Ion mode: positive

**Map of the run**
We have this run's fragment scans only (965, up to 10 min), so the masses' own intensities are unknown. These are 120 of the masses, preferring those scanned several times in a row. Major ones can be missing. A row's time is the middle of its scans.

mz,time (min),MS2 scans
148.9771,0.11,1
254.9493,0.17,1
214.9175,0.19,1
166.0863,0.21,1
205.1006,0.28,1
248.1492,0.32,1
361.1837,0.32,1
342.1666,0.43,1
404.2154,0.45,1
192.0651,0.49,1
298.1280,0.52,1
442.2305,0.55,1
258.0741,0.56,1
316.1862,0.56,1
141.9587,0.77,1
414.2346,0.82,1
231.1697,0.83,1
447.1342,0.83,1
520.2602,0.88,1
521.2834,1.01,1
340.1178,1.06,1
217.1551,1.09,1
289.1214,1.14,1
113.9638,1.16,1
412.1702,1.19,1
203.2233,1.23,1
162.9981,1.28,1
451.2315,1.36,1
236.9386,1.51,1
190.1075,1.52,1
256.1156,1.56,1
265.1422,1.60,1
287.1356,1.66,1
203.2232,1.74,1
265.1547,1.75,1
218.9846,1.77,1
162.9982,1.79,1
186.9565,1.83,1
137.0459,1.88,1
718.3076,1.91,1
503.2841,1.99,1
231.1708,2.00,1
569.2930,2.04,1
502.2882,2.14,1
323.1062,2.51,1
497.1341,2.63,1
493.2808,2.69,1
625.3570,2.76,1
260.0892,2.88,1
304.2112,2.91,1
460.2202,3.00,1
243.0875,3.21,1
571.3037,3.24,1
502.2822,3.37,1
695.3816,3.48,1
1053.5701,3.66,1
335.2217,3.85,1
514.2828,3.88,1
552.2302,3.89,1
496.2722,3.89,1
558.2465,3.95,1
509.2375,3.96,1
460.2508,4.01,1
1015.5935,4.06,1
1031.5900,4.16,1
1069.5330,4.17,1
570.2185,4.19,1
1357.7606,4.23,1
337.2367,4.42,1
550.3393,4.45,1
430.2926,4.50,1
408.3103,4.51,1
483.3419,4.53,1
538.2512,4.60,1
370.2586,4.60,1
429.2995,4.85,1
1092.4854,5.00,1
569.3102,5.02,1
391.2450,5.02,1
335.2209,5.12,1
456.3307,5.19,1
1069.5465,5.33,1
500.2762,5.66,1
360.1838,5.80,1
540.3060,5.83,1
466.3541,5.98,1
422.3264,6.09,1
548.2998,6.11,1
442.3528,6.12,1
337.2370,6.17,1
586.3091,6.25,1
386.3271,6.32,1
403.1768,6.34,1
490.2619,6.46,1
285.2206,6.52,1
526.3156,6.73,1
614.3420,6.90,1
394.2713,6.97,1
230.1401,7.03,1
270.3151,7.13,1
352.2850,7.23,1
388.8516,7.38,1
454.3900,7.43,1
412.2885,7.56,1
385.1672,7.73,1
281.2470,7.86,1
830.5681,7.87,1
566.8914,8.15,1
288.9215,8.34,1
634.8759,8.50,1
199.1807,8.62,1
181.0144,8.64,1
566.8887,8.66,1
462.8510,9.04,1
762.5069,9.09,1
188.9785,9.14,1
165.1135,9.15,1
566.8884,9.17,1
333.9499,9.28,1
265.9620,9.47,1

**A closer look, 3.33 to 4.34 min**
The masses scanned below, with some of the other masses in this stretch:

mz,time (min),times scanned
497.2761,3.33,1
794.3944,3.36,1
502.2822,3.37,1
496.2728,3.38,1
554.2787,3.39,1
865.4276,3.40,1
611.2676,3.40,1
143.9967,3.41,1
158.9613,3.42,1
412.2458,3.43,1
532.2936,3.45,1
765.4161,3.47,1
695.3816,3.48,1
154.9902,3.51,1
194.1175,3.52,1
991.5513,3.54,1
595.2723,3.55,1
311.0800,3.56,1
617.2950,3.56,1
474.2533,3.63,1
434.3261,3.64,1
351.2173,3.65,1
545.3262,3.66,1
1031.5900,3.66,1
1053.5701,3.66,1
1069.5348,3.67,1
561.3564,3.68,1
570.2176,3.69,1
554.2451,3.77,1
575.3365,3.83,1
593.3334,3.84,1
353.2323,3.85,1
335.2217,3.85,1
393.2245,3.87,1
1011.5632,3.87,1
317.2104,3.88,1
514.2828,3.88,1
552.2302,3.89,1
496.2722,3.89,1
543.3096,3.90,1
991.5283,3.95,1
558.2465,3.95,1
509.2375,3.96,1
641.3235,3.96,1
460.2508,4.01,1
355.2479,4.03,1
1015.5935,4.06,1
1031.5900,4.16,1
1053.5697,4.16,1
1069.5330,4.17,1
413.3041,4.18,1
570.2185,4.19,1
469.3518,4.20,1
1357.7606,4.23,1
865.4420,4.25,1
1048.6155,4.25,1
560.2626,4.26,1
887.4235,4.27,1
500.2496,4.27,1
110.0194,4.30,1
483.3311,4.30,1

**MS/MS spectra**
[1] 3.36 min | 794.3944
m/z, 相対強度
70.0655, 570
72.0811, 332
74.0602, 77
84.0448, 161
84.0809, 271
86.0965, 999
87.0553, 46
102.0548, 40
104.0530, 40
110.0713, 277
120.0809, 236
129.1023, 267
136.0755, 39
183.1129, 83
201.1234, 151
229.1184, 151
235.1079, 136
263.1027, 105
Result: By mass alone: 129.1023 C6H13N2O+, 120.0809 C8H10N+, 110.0713 C5H8N3+, 86.0965 C5H12N+, 84.0809 C5H10N+, 84.0448 C4H6NO+, 74.0602 C3H8NO+, 72.0811 C4H10N+, 70.0655 C4H8N+. Often a marker: 120.0809 (phenylalanine immonium), 110.0713 (histidine immonium), 86.0965 (leucine or isoleucine immonium); isomers are possible.

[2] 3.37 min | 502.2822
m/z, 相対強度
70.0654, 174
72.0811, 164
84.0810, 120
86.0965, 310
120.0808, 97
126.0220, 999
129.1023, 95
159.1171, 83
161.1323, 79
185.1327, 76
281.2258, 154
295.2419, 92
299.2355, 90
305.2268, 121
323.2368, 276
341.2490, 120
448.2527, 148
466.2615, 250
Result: Ion C25H44NO7S+, likely [M+H]+ of C25H43NO7S; structure open. Confidence 0.96. Class: Steroids and steroid derivatives.
Annotated peaks: 70.0654 = C4H8N+ | 72.0811 = C4H10N+ | 84.0810 = C5H10N+ | 86.0965 = C5H12N+ | 120.0808 = C8H10N+ | 126.0220 = C2H8NO3S+ | 159.1171 = C12H15+ | 161.1323 = C12H17+ | 185.1327 = C14H17+ | 295.2419 = C22H31+ | 305.2268 = C23H29+ | 323.2368 = C23H31O+ | 341.2490 = C23H33O2+ | 448.2527 = C25H38NO4S+ (loss of 3 H2O) | 466.2615 = C25H40NO5S+ (loss of 2 H2O)
Possible structures for C25H43NO7S [M+H]+ (probability): CC(CC(=O)NCCS(=O)(=O)O)C1CCC2C3C(O)C(O)C4CC(O)CCC4(C)C3CCC12C (in silico): 0.13 | CC(CC(=O)NCCS(=O)(=O)O)C1CCC2C3C(O)CC4CC(O)CCC4(C)C3CC(O)C12C: 0.06 | CC12CCC(O)CC1CC(O)C1C2CCC2(C)C(C(CO)CC(=O)NCCS(=O)(=O)O)CCC12 (in silico): 0.03 | other: 0.78

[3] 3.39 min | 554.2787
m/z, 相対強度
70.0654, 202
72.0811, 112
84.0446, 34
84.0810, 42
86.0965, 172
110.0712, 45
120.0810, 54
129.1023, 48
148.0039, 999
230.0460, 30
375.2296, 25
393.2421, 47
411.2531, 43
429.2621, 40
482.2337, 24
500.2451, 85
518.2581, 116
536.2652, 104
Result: Tentative composition C26H45NNaO8S+. Confidence 0.66.
Annotated peaks: 70.0654 = C4H8N+ | 72.0811 = C4H10N+ | 84.0810 = C5H10N+ | 86.0965 = C5H12N+ | 120.0810 = C8H10N+ | 411.2531 = C21H40NaO4S+ (loss of C5H5NO4) | 536.2652 = C26H43NNaO7S+ (loss of H2O)
Possible structures for C26H45NO8S [M+Na]+ (probability): CC(CCC(=O)NCCS(=O)(=O)O)C1CCC2C3C(O)CC4C(O)C(O)CCC4(C)C3CC(O)C12C: 0.05 | CC(CCC(=O)NCCS(=O)(=O)O)C1CCC2(O)C3C(O)CC4CC(O)CC(O)C4(C)C3CCC12C: 0.04 | CC(CCC(=O)NCCS(=O)(=O)O)C1CCC2C3C(O)C(O)C4CC(O)CCC4(C)C3CC(O)C12C (in silico): 0.03 | other: 0.88

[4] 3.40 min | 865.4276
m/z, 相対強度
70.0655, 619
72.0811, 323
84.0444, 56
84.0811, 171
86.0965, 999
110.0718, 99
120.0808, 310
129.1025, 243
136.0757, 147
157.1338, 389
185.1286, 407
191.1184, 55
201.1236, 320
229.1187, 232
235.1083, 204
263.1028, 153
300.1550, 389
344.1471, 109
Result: Tentative composition C39H61N8O14+. Confidence 0.65.
Annotated peaks: 70.0655 = C4H8N+ | 72.0811 = C4H10N+ | 84.0444 = C4H6NO+ | 84.0811 = C5H10N+ | 86.0965 = C5H12N+ | 110.0718 = C5H8N3+ | 120.0808 = C8H10N+ | 129.1025 = C6H13N2O+ | 136.0757 = C8H10NO+ | 157.1338 = C8H17N2O+ | 185.1286 = C9H17N2O2+ | 191.1184 = C11H15N2O+ | 201.1236 = C9H17N2O3+ | 235.1083 = C12H15N2O3+ | 263.1028 = C13H15N2O4+ | 300.1550 = C13H22N3O5+

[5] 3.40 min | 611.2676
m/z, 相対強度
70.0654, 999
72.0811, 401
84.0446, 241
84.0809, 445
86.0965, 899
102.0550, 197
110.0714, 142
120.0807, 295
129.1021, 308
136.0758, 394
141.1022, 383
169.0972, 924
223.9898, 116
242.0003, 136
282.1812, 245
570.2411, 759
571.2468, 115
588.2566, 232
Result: By mass alone: 136.0758 C8H10NO+, 120.0807 C8H10N+, 110.0714 C5H8N3+, 102.0550 C4H8NO2+, 86.0965 C5H12N+, 84.0809 C5H10N+, 84.0446 C4H6NO+, 72.0811 C4H10N+, 70.0654 C4H8N+. Often a marker: 136.0758 (tyrosine immonium), 120.0807 (phenylalanine immonium), 86.0965 (leucine or isoleucine immonium); isomers are possible.

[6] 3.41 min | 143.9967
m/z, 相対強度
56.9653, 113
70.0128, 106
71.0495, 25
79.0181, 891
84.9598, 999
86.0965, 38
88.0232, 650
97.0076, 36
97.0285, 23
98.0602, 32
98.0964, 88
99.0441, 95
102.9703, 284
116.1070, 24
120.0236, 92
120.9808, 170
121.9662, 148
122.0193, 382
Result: Likely inorganic or metal-containing ion. This scan alone may not settle the call. Confidence 0.78.

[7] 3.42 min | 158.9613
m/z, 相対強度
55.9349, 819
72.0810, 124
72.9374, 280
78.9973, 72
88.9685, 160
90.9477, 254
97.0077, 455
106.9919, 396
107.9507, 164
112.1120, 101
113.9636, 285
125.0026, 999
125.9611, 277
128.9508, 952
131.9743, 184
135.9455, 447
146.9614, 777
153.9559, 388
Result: Likely salt cluster ion. Confidence 0.80.

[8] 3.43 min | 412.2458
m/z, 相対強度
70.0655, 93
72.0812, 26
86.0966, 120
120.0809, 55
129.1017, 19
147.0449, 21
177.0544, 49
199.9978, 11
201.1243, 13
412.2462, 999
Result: The ion is C23H35NNaO4+. Another ion of the same compound would help confirm this. Confidence 0.97.
Annotated peaks: 70.0655 = C4H8N+ | 72.0812 = C4H10N+ | 86.0966 = C5H12N+ | 120.0809 = C8H10N+ | 147.0449 = C9H7O2+ | 177.0544 = C10H9O3+ | 201.1243 = C12H18NaO+ | 412.2462 = C23H35NNaO4+ (precursor)

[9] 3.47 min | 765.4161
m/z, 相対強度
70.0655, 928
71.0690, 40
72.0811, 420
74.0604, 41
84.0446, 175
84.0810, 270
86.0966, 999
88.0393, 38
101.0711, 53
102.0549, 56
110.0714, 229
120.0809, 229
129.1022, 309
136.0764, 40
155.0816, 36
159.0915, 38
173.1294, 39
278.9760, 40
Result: By mass alone: 129.1022 C6H13N2O+, 120.0809 C8H10N+, 110.0714 C5H8N3+, 102.0549 C4H8NO2+, 101.0711 C4H9N2O+, 86.0966 C5H12N+, 84.0810 C5H10N+, 84.0446 C4H6NO+, 72.0811 C4H10N+, 70.0655 C4H8N+. Often a marker: 120.0809 (phenylalanine immonium), 110.0714 (histidine immonium), 86.0966 (leucine or isoleucine immonium); isomers are possible.

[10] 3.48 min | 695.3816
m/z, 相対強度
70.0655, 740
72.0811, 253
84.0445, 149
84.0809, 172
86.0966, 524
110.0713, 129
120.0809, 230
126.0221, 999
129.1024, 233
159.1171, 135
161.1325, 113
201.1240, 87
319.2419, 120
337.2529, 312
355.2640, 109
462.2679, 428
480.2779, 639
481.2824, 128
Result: Ion C32H59N2O12S+, likely [M+NH4]+ of C32H55NO12S; structure open. Confidence 0.83.
Annotated peaks: 70.0655 = C4H8N+ | 72.0811 = C4H10N+ | 84.0445 = C4H6NO+ | 84.0809 = C5H10N+ | 86.0966 = C5H12N+ | 120.0809 = C8H10N+ | 126.0221 = C2H8NO3S+ | 129.1024 = C6H13N2O+ | 159.1171 = C12H15+ | 161.1325 = C12H17+ | 201.1240 = C9H17N2O3+ | 355.2640 = C24H35O2+ | 462.2679 = C22H40NO9+

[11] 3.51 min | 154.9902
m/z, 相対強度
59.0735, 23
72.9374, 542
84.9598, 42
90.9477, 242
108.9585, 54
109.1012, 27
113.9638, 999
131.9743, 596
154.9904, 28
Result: Likely inorganic or metal-containing ion. Confidence 0.80.

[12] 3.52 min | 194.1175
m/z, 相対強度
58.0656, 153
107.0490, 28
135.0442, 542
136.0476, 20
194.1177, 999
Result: Tentatively (4-carboxyphenyl)methyl-trimethylazanium, C[N+](C)(C)Cc1ccc(C(=O)O)cc1 (C11H16NO2, [M]+). Confidence 0.58.
Annotated peaks: 58.0656 = C3H8N+ (loss of C8H8O2) | 107.0490 = C7H7O+ (loss of C4H9NO) | 135.0442 = C8H7O2+ (loss of C3H9N) | 194.1177 = C11H16NO2+ (precursor)
Possible structures for C11H16NO2 [M]+ (probability): (4-carboxyphenyl)methyl-trimethylazanium, C[N+](C)(C)Cc1ccc(C(=O)O)cc1: 0.58 | (3-carboxyphenyl)methyl-trimethylazanium, C[N+](C)(C)Cc1cccc(C(=O)O)c1: 0.06 | other: 0.36

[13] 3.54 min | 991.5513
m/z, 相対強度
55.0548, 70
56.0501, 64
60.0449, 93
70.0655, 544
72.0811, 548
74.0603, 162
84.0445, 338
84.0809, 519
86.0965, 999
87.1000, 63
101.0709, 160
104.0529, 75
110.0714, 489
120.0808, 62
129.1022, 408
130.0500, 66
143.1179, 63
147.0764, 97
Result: By mass alone: 147.0764 C5H11N2O3+, 143.1179 C7H15N2O+, 130.0500 C5H8NO3+, 129.1022 C6H13N2O+, 120.0808 C8H10N+, 110.0714 C5H8N3+, 101.0709 C4H9N2O+, 86.0965 C5H12N+, 84.0809 C5H10N+, 84.0445 C4H6NO+, 74.0603 C3H8NO+, 72.0811 C4H10N+, 70.0655 C4H8N+, 60.0449 C2H6NO+, 56.0501 C3H6N+, 55.0548 C4H7+. Often a marker: 110.0714 (histidine immonium), 86.0965 (leucine or isoleucine immonium), 84.0809 (lysine or pipecolate immonium); isomers are possible.

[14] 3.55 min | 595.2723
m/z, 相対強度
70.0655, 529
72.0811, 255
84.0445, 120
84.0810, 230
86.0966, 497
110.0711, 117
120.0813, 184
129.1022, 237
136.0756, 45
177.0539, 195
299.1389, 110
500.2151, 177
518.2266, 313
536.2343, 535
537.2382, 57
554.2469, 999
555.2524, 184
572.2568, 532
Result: By mass alone: 129.1022 C6H13N2O+, 120.0813 C8H10N+, 110.0711 C5H8N3+, 86.0966 C5H12N+, 84.0810 C5H10N+, 84.0445 C4H6NO+, 72.0811 C4H10N+, 70.0655 C4H8N+. Often a marker: 120.0813 (phenylalanine immonium), 86.0966 (leucine or isoleucine immonium), 84.0810 (lysine or pipecolate immonium); isomers are possible.

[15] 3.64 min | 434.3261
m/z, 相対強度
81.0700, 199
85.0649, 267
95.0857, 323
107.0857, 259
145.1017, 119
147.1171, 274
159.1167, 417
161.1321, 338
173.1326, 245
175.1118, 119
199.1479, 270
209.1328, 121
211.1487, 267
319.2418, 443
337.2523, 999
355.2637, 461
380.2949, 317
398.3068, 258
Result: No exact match. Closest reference: Thr-bMCA, CC(O)C(NC(=O)CCC(C)C1CCC2C3C(O)C(O)C4CC(O)CCC4(C)C3CCC12C)C(=O)O ([M+H-H2O]+ 492.3320), shifted by -58.0055 (-C2H2O2). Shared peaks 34, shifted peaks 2. Ion formula C26H44NO4+. The formula is firmer than the structure.
Annotated peaks: 81.0700 = C6H9+ | 85.0649 = C5H9O+ | 95.0857 = C7H11+ | 107.0857 = C8H11+ | 145.1017 = C11H13+ | 147.1171 = C11H15+ | 159.1167 = C12H15+ | 161.1321 = C12H17+ | 173.1326 = C13H17+ | 175.1118 = C12H15O+ | 199.1479 = C15H19+ | 209.1328 = C16H17+ | 211.1487 = C16H19+ | 319.2418 = C24H31+ | 337.2523 = C24H33O+ | 355.2637 = C24H35O2+ | 380.2949 = C26H38NO+ (loss of 3 H2O) | 398.3068 = C26H40NO2+ (loss of 2 H2O)

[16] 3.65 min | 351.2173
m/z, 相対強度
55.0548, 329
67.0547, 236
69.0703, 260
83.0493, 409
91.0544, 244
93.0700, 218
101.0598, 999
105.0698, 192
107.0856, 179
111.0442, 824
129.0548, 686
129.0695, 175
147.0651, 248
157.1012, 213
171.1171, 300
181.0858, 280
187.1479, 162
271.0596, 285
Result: Level 2: C20H30O5 | [M+H]+ | C(O)(C=CC1C(O)CC2OC(=CCCCC(=O)O)CC21)CC=CCC.
Annotated peaks: 55.0548 = C4H7+ (*C=CCC) | 67.0547 = C5H7+ | 69.0703 = C5H9+ (*CC=CCC) | 83.0493 = C5H7O+ | 91.0544 = C7H7+ | 93.0700 = C7H9+ | 101.0598 = C5H9O2+ | 105.0698 = C8H9+ | 107.0856 = C8H11+ | 111.0442 = C6H7O2+ | 129.0548 = C6H9O3+ | 129.0695 = C10H9+ | 147.0651 = C6H11O4+ | 157.1012 = C12H13+ (loss of C8H18O5) | 171.1171 = C13H15+ (loss of C7H16O5) | 181.0858 = C10H13O3+ (loss of C10H18O2) | 187.1479 = C14H19+ (loss of C6H12O5)

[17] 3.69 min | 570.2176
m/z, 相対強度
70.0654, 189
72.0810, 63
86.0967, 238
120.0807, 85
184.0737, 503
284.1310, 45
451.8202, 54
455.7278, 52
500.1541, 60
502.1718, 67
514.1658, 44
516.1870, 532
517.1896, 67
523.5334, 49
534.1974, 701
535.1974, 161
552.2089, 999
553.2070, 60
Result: Formula C26H35NO13 ([M+H]+), rings plus double bonds: 10. No structure assigned.
Annotated peaks: 70.0654 = C4H8N+ | 72.0810 = C4H10N+ | 86.0967 = C5H12N+ | 120.0807 = C8H10N+ | 500.1541 = C25H26NO10+ | 502.1718 = C25H28NO10+ | 516.1870 = C26H30NO10+ (loss of 3 H2O) | 534.1974 = C26H32NO11+ (loss of 2 H2O) | 552.2089 = C26H34NO12+ (loss of H2O)

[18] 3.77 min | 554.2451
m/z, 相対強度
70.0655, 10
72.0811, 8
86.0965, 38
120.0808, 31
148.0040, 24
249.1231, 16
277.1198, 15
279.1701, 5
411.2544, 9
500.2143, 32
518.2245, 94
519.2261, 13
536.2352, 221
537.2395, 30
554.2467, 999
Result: Ion C27H34FN7O3P+; neutral C27H33FN7O3P, RDBE 15; structure open.
Annotated peaks: 70.0655 = C4H8N+ | 86.0965 = C5H12N+ | 120.0808 = C8H10N+ | 554.2467 = C27H34FN7O3P+ (precursor)

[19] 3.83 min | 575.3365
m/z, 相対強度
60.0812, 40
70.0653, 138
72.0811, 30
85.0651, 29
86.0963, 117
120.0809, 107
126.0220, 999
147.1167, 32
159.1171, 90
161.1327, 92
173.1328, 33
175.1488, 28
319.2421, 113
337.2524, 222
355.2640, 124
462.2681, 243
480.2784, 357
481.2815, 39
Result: By mass alone: 161.1327 C12H17+, 159.1171 C12H15+, 120.0809 C8H10N+, 86.0963 C5H12N+, 70.0653 C4H8N+.

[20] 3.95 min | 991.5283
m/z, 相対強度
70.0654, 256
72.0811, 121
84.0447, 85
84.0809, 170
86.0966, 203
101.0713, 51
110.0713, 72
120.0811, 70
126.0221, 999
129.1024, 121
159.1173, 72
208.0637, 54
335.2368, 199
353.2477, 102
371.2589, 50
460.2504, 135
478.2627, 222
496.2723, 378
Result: By mass alone: 159.1173 C12H15+, 129.1024 C6H13N2O+, 120.0811 C8H10N+, 110.0713 C5H8N3+, 101.0713 C4H9N2O+, 86.0966 C5H12N+, 84.0809 C5H10N+, 84.0447 C4H6NO+, 72.0811 C4H10N+, 70.0654 C4H8N+. Often a marker: 86.0966 (leucine or isoleucine immonium), 84.0809 (lysine or pipecolate immonium), 70.0654 (proline immonium); isomers are possible.

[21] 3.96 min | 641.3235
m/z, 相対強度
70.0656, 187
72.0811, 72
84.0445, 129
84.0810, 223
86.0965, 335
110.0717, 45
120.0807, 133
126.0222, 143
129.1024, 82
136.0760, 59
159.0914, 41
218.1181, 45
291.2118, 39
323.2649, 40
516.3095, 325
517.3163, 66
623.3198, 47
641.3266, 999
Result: By mass alone: 159.0914 C10H11N2+, 136.0760 C8H10NO+, 129.1024 C6H13N2O+, 120.0807 C8H10N+, 86.0965 C5H12N+, 84.0810 C5H10N+, 84.0445 C4H6NO+, 72.0811 C4H10N+, 70.0656 C4H8N+. Often a marker: 136.0760 (tyrosine immonium), 120.0807 (phenylalanine immonium), 86.0965 (leucine or isoleucine immonium); isomers are possible.

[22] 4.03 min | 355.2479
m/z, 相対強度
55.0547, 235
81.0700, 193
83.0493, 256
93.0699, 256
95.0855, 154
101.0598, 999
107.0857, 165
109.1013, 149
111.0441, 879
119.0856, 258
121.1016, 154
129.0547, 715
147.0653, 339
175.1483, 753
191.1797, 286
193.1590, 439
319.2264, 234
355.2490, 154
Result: The ion is C20H35O5+. Confidence 0.99.
Annotated peaks: 55.0547 = C4H7+ | 81.0700 = C6H9+ | 83.0493 = C5H7O+ | 93.0699 = C7H9+ | 95.0855 = C7H11+ | 101.0598 = C5H9O2+ | 107.0857 = C8H11+ | 109.1013 = C8H13+ | 111.0441 = C6H7O2+ | 119.0856 = C9H11+ | 121.1016 = C9H13+ | 129.0547 = C6H9O3+ | 147.0653 = C6H11O4+ | 175.1483 = C13H19+ (loss of C7H16O5) | 191.1797 = C14H23+ (loss of C6H12O5) | 193.1590 = C13H21O+ (loss of C7H14O4) | 319.2264 = C20H31O3+ (loss of 2 H2O) | 355.2490 = C20H35O5+ (precursor)
Possible structures for C20H34O5 [M+H]+ (probability): CCCCCCC=CC1C(O)CC(O)C1CC(=O)CCCCC(=O)O: 0.10 | CCCCCC(O)C=CC1CCC(O)C1CC(=O)CCCCC(=O)O (in silico): 0.09 | 6-beta-Prostaglandin I1, CCCCCC(O)C=CC1C(O)CC2OC(CCCCC(=O)O)CC21: 0.08 | other: 0.73

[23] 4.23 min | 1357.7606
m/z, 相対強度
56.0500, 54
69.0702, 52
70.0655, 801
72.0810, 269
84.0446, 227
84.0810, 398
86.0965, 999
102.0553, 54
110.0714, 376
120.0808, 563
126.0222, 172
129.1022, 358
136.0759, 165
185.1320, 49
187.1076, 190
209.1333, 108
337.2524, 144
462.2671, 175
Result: By mass alone: 136.0759 C8H10NO+, 129.1022 C6H13N2O+, 120.0808 C8H10N+, 110.0714 C5H8N3+, 102.0553 C4H8NO2+, 86.0965 C5H12N+, 84.0810 C5H10N+, 84.0446 C4H6NO+, 72.0810 C4H10N+, 70.0655 C4H8N+, 69.0702 C5H9+, 56.0500 C3H6N+. Often a marker: 136.0759 (tyrosine immonium), 120.0808 (phenylalanine immonium), 110.0714 (histidine immonium); isomers are possible.

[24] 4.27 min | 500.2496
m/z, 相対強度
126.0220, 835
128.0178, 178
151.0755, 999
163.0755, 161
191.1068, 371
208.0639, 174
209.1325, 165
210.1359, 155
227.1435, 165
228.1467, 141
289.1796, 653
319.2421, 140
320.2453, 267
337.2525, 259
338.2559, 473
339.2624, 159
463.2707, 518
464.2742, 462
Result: Tentative composition C24H38NO10+.

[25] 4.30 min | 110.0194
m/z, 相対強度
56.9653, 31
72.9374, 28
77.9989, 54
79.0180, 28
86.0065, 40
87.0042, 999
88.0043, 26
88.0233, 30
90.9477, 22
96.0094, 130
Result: Likely inorganic or metal-containing ion. Confidence 0.81.

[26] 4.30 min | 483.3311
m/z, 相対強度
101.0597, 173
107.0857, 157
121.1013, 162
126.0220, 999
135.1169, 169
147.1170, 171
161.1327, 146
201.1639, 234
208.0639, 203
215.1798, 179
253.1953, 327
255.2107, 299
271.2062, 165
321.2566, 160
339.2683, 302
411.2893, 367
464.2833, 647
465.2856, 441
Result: Ion C27H47O7+, likely [M+H]+ of C27H46O7; structure open. Confidence 0.86. Class: Steroids and steroid derivatives. This scan alone may not settle the call.
Annotated peaks: 101.0597 = C5H9O2+ | 107.0857 = C8H11+ | 121.1013 = C9H13+ | 135.1169 = C10H15+ | 147.1170 = C11H15+ | 161.1327 = C12H17+ | 201.1639 = C15H21+ | 215.1798 = C16H23+ | 253.1953 = C19H25+ | 255.2107 = C19H27+ | 321.2566 = C24H33+ | 339.2683 = C24H35O+ | 411.2893 = C27H39O3+

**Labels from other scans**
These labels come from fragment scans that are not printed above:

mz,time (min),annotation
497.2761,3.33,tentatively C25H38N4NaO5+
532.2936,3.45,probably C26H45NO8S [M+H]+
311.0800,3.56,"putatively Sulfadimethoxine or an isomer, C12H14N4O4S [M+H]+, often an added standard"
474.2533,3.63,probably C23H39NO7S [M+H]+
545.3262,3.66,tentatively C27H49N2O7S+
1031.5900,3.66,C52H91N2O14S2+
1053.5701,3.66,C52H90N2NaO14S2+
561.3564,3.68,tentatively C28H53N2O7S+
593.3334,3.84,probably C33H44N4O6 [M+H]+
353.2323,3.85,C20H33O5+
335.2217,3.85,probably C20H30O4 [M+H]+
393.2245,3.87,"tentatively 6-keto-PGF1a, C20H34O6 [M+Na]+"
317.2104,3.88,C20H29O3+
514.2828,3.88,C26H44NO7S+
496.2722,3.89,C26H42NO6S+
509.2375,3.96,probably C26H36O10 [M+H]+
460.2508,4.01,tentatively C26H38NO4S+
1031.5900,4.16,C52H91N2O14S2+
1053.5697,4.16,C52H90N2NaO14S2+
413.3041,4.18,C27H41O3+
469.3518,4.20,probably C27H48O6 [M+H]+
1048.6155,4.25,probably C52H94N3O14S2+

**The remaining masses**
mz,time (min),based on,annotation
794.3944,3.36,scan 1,not assigned
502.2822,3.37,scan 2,probably C25H43NO7S [M+H]+
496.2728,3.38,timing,probably [M+H-2H2O]+ of the molecule that gives 532.2936 (C26H45NO8S)
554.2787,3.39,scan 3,tentatively C26H45NNaO8S+
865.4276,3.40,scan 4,tentatively C39H61N8O14+
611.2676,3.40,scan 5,not assigned
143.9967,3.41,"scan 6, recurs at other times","probably an inorganic or metal-containing ion (perhaps background, or a peak's tail)"
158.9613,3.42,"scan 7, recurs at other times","probably a salt cluster ion (perhaps background, or a peak's tail)"
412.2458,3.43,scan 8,probably C23H35NNaO4+
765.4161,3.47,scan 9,not assigned
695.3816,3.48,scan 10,probably C32H55NO12S [M+NH4]+
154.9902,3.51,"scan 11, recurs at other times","probably an inorganic or metal-containing ion (perhaps background, or a peak's tail)"
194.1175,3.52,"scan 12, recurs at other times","tentatively (4-carboxyphenyl)methyl-trimethylazanium, C11H16NO2 [M]+, usually a lab contaminant (perhaps background, or a peak's tail)"
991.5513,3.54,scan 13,not assigned
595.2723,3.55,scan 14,not assigned
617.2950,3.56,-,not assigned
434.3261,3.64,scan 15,C26H44NO4+
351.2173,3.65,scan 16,"putatively CCC=CCC(O)C=CC1C(O)CC2OC(=CCCCC(=O)O)CC21, C20H30O5 [M+H]+"
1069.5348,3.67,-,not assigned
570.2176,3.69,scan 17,probably C26H35NO13 [M+H]+
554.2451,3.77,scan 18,C27H34FN7O3P+
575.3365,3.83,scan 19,not assigned
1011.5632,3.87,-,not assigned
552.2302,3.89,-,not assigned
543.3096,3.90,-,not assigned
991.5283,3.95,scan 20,not assigned
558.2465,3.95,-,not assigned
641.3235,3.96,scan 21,not assigned
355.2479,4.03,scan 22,C20H35O5+
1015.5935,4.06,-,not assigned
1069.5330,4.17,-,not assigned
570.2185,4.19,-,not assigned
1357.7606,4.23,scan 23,not assigned
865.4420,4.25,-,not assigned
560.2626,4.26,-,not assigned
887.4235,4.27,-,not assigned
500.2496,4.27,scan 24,tentatively C24H38NO10+
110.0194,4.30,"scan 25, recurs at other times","probably an inorganic or metal-containing ion (perhaps background, or a peak's tail)"
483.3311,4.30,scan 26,probably C27H46O7 [M+H]+

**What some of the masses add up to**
- At 3.45 min, 2 masses probably come from one molecule, C26H45NO8S: 532.2936 [M+H]+ and 496.2728 [M+H-2H2O]+.